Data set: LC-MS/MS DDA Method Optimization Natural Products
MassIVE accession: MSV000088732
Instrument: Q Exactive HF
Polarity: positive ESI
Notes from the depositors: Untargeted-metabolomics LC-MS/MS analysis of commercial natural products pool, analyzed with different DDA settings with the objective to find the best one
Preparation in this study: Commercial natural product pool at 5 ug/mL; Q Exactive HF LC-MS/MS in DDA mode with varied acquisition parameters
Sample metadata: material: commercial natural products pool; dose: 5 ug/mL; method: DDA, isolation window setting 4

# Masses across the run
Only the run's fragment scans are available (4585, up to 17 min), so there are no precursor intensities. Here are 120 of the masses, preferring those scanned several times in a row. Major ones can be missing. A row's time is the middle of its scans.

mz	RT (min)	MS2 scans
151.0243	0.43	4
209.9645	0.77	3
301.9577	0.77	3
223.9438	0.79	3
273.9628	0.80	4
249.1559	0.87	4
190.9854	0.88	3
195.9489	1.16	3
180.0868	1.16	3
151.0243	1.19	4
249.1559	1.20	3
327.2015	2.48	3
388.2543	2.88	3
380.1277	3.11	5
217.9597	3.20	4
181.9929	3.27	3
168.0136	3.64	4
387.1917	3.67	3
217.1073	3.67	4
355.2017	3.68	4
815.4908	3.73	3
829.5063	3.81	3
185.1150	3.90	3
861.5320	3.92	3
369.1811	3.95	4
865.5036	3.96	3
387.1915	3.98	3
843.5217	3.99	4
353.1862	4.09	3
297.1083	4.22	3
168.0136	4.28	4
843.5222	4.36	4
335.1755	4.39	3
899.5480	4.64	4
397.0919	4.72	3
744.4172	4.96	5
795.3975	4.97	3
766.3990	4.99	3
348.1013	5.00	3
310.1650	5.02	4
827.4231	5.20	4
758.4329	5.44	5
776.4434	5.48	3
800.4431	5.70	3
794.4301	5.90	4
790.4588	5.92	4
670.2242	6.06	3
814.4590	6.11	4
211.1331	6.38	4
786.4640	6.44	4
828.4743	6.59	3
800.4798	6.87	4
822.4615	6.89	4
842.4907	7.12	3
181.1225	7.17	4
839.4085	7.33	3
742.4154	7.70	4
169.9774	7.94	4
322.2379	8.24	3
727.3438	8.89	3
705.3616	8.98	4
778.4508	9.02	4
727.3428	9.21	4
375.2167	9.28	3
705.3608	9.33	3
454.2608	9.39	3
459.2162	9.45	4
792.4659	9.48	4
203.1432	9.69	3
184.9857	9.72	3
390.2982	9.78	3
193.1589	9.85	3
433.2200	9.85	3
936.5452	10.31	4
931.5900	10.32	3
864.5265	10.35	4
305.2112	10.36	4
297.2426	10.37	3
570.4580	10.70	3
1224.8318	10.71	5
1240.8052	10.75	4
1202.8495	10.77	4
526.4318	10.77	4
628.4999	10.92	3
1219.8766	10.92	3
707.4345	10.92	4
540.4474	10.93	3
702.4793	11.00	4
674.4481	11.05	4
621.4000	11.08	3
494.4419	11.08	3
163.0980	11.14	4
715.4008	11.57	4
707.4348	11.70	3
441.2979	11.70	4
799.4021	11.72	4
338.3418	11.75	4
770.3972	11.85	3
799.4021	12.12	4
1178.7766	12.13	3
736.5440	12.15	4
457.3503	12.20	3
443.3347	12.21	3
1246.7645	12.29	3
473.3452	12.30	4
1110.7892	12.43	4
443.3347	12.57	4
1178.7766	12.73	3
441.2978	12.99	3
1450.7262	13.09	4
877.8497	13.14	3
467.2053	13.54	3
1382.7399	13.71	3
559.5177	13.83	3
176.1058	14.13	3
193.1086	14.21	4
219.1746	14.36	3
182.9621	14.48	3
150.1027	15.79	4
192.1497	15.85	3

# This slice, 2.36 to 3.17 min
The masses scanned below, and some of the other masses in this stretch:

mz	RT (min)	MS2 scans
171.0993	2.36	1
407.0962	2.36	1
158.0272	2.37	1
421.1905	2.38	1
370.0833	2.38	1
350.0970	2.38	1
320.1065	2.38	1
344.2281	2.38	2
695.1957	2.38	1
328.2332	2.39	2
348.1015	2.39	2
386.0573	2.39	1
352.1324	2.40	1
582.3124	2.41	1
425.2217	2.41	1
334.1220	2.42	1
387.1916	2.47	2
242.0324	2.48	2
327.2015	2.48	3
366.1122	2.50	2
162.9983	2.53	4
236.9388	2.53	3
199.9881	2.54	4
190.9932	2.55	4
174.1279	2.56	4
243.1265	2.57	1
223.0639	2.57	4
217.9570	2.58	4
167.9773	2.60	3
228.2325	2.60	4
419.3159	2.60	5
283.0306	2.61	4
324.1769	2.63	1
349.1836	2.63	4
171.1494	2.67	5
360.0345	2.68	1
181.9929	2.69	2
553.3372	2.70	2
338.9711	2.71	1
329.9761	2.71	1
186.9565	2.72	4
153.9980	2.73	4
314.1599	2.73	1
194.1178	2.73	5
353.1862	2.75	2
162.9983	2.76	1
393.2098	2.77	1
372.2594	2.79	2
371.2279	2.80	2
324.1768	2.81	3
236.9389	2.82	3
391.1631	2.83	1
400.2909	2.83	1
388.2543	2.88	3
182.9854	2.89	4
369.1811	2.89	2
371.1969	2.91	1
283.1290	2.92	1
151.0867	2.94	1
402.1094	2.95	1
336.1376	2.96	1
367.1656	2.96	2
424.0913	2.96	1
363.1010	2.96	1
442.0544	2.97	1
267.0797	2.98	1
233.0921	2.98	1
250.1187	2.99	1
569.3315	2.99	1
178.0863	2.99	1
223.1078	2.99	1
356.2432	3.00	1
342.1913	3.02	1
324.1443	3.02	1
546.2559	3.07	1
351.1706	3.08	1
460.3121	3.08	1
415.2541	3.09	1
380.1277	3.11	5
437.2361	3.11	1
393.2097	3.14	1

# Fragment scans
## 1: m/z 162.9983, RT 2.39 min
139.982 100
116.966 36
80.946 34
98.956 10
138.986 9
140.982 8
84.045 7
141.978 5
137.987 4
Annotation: Reads as inorganic or metal-containing ion. Estimated probability 0.80.

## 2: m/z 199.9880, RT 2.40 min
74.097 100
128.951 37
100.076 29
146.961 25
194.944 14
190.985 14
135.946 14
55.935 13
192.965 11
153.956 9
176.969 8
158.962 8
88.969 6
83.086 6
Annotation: Reads as inorganic or metal-containing ion. Estimated probability 0.80.

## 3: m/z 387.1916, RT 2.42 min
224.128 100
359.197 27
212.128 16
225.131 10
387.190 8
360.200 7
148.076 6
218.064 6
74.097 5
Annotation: Ion C21H27N2O5+, likely [M+H]+ of C21H26N2O5; structure open. Estimated probability 0.95.
Peak formulas, by exact mass:
- 74.097: C4H12N+
- 148.076: C9H10NO+
- 212.128: C11H18NO3+
- 224.128: C12H18NO3+
- 359.197: C20H27N2O4+ (loss of CO)
- 387.190: C21H27N2O5+ (precursor)

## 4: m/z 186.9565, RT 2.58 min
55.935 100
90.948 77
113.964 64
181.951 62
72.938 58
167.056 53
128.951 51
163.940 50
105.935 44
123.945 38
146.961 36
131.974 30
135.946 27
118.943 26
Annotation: Reads as inorganic or metal-containing ion. Estimated probability 0.80.

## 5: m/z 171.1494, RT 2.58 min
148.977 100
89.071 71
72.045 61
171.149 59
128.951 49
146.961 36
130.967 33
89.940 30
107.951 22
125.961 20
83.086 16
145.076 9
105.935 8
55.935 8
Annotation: Tentative composition C9H19N2O+.

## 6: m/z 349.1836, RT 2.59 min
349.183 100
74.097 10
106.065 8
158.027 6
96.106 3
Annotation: Tentative composition C14H30NaO8+. This ion alone may not settle the call.

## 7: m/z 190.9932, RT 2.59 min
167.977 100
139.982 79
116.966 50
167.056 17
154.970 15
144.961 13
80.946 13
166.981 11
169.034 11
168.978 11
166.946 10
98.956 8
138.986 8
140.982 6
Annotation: Reads as inorganic or metal-containing ion. Estimated probability 0.80.

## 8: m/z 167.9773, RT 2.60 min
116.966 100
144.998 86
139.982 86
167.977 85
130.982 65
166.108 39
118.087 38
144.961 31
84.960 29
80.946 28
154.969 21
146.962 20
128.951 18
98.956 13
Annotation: Reads as inorganic or metal-containing ion. Estimated probability 0.80.

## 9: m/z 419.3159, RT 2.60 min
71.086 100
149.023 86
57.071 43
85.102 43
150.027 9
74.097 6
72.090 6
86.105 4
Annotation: Ion C26H43O4+, likely [M+H]+ of C26H42O4; structure open. Estimated probability 0.98.
Peak formulas, by exact mass:
- 57.071: C4H9+
- 71.086: C5H11+
- 85.102: C6H13+
- 149.023: C8H5O3+

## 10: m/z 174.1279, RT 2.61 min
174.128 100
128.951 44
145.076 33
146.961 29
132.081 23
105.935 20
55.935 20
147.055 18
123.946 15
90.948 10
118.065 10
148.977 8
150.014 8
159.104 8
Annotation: Tentative composition C12H16N+.

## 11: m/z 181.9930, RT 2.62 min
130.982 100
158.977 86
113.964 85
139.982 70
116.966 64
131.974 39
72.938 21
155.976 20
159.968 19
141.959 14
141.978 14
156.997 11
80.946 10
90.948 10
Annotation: Reads as inorganic or metal-containing ion. Estimated probability 0.80.

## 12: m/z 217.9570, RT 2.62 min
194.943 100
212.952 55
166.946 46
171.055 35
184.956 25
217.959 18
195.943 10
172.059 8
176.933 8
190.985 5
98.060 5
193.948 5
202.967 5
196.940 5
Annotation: Reads as inorganic or metal-containing ion. Estimated probability 0.80.

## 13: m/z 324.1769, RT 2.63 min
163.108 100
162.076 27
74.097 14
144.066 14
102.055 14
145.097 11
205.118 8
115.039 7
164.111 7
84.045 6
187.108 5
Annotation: Ion C12H26N3O7+, likely [M+H]+ of C12H25N3O7; structure open. Estimated probability 0.98.
Chance of each structure for C12H25N3O7 [M+H]+:
- 0.27 4-O-(6-Amino-6-deoxy-glucopyranosyl)-2-deoxy-streptamine, NCC1OC(OC2C(N)CC(N)C(O)C2O)C(O)C(O)C1O
- 0.21 Paromamine, NC1CC(N)C(OC2OC(CO)C(O)C(O)C2N)C(O)C1O
- 0.10 Tobramycin, fragment AB or degraded, NC1CC(N)C(OC2OC(CO)C(O)C(N)C2O)C(O)C1O
- 0.42 other
Peak formulas, by exact mass:
- 74.097: C4H12N+
- 84.045: C4H6NO+
- 102.055: C4H8NO2+
- 115.039: C5H7O3+
- 144.066: C6H10NO3+
- 145.097: C6H13N2O2+
- 162.076: C6H12NO4+
- 163.108: C6H15N2O3+
- 187.108: C8H15N2O3+
- 205.118: C8H17N2O4+

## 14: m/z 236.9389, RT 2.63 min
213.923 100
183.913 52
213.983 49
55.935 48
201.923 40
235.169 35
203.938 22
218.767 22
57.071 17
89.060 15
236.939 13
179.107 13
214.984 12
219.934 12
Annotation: Reads as inorganic or metal-containing ion. Estimated probability 0.80.

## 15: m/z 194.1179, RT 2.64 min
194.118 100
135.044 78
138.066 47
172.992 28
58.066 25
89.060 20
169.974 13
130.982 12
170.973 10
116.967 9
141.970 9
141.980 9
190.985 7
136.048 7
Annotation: Ion C11H16NO2+, likely [M+H]+ of C11H15NO2; structure open.

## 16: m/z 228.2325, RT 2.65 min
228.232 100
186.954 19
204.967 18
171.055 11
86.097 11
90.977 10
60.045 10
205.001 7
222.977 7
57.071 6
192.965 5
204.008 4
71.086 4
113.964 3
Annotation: Tentative composition C14H30NO+. A better scan would help confirm this.

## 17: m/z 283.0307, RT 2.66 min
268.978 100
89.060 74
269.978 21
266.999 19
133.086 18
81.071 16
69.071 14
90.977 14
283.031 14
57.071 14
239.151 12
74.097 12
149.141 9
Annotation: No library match. No confident formula.

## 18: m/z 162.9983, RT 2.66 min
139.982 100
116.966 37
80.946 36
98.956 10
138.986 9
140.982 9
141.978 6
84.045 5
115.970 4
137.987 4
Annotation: Reads as inorganic or metal-containing ion. Estimated probability 0.80.

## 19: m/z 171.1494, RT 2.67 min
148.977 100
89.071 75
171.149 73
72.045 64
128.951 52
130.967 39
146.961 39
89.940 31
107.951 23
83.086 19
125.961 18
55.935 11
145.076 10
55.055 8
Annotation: Tentative composition C9H19N2O+.

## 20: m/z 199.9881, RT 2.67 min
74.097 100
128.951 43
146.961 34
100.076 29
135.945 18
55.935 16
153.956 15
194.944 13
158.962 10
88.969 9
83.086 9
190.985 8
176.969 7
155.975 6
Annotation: Reads as inorganic or metal-containing ion. Estimated probability 0.80.

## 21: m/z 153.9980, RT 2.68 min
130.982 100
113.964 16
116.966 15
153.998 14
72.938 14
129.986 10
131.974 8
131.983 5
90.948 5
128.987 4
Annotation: Reads as inorganic or metal-containing ion. Estimated probability 0.80.

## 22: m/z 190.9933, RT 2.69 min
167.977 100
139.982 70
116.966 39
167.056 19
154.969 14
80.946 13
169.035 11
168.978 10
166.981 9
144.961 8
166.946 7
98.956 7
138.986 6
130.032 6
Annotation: Reads as inorganic or metal-containing ion. Estimated probability 0.80.

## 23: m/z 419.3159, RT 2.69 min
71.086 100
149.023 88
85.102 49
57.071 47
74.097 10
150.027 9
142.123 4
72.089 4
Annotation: Ion C26H43O4+, likely [M+H]+ of C26H42O4; structure open. Estimated probability 0.98.
Peak formulas, by exact mass:
- 57.071: C4H9+
- 71.086: C5H11+
- 85.102: C6H13+
- 149.023: C8H5O3+

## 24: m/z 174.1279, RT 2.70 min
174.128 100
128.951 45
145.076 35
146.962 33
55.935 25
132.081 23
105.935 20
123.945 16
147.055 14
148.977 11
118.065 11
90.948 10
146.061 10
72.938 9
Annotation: Tentative composition C12H16N+.

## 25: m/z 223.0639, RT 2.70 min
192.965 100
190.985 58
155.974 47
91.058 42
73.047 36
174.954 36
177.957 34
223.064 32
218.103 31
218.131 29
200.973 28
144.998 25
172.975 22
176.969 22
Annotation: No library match. No confident formula.

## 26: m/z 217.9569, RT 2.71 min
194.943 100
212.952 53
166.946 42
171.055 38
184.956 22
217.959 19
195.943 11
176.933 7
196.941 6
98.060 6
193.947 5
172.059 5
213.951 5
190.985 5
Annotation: Reads as inorganic or metal-containing ion. Estimated probability 0.80.

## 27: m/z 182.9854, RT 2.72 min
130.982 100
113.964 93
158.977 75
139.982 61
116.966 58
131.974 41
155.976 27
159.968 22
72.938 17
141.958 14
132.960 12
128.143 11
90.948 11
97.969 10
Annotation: Reads as inorganic or metal-containing ion. Estimated probability 0.80.

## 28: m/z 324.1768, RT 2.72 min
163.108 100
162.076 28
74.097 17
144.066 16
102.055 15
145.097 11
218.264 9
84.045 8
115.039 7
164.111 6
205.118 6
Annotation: Ion C12H26N3O7+, likely [M+H]+ of C12H25N3O7; structure open. Estimated probability 0.97. Likely class: Organooxygen compounds.
Chance of each structure for C12H25N3O7 [M+H]+:
- 0.27 4-O-(6-Amino-6-deoxy-glucopyranosyl)-2-deoxy-streptamine, NCC1OC(OC2C(N)CC(N)C(O)C2O)C(O)C(O)C1O
- 0.21 Paromamine, NC1CC(N)C(OC2OC(CO)C(O)C(O)C2N)C(O)C1O
- 0.10 Tobramycin, fragment AB or degraded, NC1CC(N)C(OC2OC(CO)C(O)C(N)C2O)C(O)C1O
- 0.42 other
Peak formulas, by exact mass:
- 74.097: C4H12N+
- 84.045: C4H6NO+
- 102.055: C4H8NO2+
- 115.039: C5H7O3+
- 144.066: C6H10NO3+
- 145.097: C6H13N2O2+
- 162.076: C6H12NO4+
- 163.108: C6H15N2O3+
- 205.118: C8H17N2O4+

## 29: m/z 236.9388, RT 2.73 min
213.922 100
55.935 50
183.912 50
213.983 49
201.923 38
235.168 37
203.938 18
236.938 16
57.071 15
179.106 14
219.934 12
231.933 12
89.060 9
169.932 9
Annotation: Reads as inorganic or metal-containing ion. Estimated probability 0.80.

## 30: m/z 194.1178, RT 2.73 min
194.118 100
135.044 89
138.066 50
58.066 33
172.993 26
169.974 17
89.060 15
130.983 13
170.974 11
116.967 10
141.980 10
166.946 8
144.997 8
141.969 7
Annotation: Ion C11H16NO2+, likely [M+H]+ of C11H15NO2; structure open. Estimated probability 0.85.
Peak formulas, by exact mass:
- 58.066: C3H8N+
- 135.044: C8H7O2+ (loss of C3H9N)
- 194.118: C11H16NO2+ (precursor)

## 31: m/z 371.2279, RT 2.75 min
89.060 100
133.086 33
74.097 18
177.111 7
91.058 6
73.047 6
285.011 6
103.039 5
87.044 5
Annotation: [M+H]+ of C16H34O9, probably Octaethylene glycol, OCCOCCOCCOCCOCCOCCOCCOCCO. Estimated probability 0.76.
Chance of each structure for C16H34O9 [M+H]+:
- 0.76 Octaethylene glycol, OCCOCCOCCOCCOCCOCCOCCOCCO
- 0.24 other
Peak formulas, by exact mass:
- 87.044: C4H7O2+
- 89.060: C4H9O2+
- 103.039: C4H7O3+
- 133.086: C6H13O3+

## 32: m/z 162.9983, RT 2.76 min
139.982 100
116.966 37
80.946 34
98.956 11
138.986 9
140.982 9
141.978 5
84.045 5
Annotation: Reads as inorganic or metal-containing ion. Estimated probability 0.80.

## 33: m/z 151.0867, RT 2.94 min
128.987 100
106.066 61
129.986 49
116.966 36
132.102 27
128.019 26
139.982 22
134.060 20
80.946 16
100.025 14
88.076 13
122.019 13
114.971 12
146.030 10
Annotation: Tentative composition C8H11N2O+. Much of the strong signal is not assigned to this ion.

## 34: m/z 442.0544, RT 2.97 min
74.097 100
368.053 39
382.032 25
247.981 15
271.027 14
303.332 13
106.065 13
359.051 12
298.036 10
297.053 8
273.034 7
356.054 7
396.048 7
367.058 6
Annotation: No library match. No confident formula. Small ions: 106.065 C7H8N+.

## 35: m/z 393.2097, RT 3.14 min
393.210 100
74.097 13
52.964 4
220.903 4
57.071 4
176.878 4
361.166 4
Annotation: Composition C16H34NaO9+; not identified further. This ion alone may not settle the call.

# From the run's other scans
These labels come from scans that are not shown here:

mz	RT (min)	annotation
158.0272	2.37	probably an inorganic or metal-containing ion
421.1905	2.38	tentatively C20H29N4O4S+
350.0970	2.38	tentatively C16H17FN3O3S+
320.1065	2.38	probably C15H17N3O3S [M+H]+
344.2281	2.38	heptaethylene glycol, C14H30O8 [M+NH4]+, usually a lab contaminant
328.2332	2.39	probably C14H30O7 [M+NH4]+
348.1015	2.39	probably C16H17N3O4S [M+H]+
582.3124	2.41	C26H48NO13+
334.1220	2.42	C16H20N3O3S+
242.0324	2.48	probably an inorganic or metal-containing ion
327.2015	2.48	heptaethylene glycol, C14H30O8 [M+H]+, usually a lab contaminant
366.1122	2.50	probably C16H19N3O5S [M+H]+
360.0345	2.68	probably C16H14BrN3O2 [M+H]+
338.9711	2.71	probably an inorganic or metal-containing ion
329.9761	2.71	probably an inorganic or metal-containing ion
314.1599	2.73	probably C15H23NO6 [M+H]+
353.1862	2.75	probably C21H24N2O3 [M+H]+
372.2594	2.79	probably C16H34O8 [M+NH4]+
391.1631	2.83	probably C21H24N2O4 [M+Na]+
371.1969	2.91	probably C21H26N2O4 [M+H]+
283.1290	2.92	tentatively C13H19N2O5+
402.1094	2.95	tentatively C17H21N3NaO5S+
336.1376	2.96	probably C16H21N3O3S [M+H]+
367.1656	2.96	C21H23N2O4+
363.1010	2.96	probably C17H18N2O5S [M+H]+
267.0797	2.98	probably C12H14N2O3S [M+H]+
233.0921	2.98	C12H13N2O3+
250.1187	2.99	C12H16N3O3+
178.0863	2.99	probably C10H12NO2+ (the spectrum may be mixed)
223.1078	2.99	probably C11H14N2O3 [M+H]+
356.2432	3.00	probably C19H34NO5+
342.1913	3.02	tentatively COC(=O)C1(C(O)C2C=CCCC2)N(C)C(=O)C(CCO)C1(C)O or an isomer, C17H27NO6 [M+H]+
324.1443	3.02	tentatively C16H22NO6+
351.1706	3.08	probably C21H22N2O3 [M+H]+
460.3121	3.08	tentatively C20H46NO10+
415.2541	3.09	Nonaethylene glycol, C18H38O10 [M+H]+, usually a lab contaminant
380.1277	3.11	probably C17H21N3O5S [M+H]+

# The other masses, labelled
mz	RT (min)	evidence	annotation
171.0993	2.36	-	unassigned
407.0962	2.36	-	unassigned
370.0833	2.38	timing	probably [M+Na]+ of the molecule that gives 348.1015 (C16H17N3O4S)
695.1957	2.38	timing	probably [2M+H]+ of the molecule that gives 348.1015 (C16H17N3O4S)
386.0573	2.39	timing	probably [M+K]+ of the molecule that gives 348.1015 (C16H17N3O4S)
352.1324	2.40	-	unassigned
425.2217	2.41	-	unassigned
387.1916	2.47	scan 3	probably C21H26N2O5 [M+H]+
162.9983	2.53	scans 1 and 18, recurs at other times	probably an inorganic or metal-containing ion (perhaps background, or a peak's tail)
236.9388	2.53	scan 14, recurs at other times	probably an inorganic or metal-containing ion (perhaps background, or a peak's tail)
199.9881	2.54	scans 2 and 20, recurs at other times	probably an inorganic or metal-containing ion (perhaps background, or a peak's tail)
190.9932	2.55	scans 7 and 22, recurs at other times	probably an inorganic or metal-containing ion (perhaps background, or a peak's tail)
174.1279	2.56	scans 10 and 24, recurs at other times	tentatively C12H16N+ (perhaps background, or a peak's tail)
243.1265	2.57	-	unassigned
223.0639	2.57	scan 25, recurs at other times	unassigned (perhaps background, or a peak's tail)
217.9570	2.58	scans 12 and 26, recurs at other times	probably an inorganic or metal-containing ion (perhaps background, or a peak's tail)
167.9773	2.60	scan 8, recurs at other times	probably an inorganic or metal-containing ion (perhaps background, or a peak's tail)
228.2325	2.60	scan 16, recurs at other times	tentatively C14H30NO+ (perhaps background, or a peak's tail)
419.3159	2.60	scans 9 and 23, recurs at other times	probably C26H42O4 [M+H]+ (perhaps background, or a peak's tail)
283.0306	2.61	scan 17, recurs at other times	unassigned (perhaps background, or a peak's tail)
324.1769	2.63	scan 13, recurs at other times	probably C12H25N3O7 [M+H]+ (perhaps background, or a peak's tail)
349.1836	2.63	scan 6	tentatively C14H30NaO8+
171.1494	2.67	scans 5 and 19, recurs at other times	tentatively C9H19N2O+ (perhaps background, or a peak's tail)
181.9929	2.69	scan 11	probably an inorganic or metal-containing ion
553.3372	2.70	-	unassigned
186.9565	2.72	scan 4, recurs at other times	probably an inorganic or metal-containing ion (perhaps background, or a peak's tail)
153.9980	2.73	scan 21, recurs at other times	probably an inorganic or metal-containing ion (perhaps background, or a peak's tail)
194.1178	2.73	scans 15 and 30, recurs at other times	probably C11H15NO2 [M+H]+ (perhaps background, or a peak's tail)
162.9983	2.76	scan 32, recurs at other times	probably an inorganic or metal-containing ion (perhaps background, or a peak's tail)
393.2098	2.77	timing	probably [M+Na]+ of the molecule that gives 371.2279 (likely Octaethylene glycol), usually a lab contaminant
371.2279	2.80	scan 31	likely Octaethylene glycol, C16H34O9 [M+H]+, usually a lab contaminant
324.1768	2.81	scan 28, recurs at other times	probably C12H25N3O7 [M+H]+ (perhaps background, or a peak's tail)
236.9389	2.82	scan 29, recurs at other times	probably an inorganic or metal-containing ion (perhaps background, or a peak's tail)
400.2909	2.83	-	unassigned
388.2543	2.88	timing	probably [M+NH4]+ of the molecule that gives 371.2279 (likely Octaethylene glycol), usually a lab contaminant
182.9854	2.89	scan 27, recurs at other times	probably an inorganic or metal-containing ion (perhaps background, or a peak's tail)
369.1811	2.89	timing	probably [M+H]+ of the molecule that gives 391.1631 (C21H24N2O4)
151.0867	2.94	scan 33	tentatively C8H11N2O+ (the spectrum may be mixed)
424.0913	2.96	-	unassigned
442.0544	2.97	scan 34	unassigned
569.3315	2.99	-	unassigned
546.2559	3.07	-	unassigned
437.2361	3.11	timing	probably [M+Na]+ of the molecule that gives 415.2541 (Nonaethylene glycol), usually a lab contaminant
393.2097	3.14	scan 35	probably C16H34NaO9+

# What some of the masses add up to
- At 2.39 min, 4 masses probably come from one molecule, C16H17N3O4S: 348.1015 [M+H]+, 370.0833 [M+Na]+, 386.0573 [M+K]+ and 695.1957 [2M+H]+.
- At 2.80 min, 3 masses probably come from one molecule, likely Octaethylene glycol (C16H34O9), usually a lab contaminant: 371.2279 [M+H]+, 393.2098 [M+Na]+ and 388.2543 [M+NH4]+.
- At 2.83 min, 2 masses probably come from one molecule, C21H24N2O4: 391.1631 [M+Na]+ and 369.1811 [M+H]+.
- At 3.09 min, 2 masses probably come from one molecule, Nonaethylene glycol (C18H38O10), usually a lab contaminant: 415.2541 [M+H]+ and 437.2361 [M+Na]+.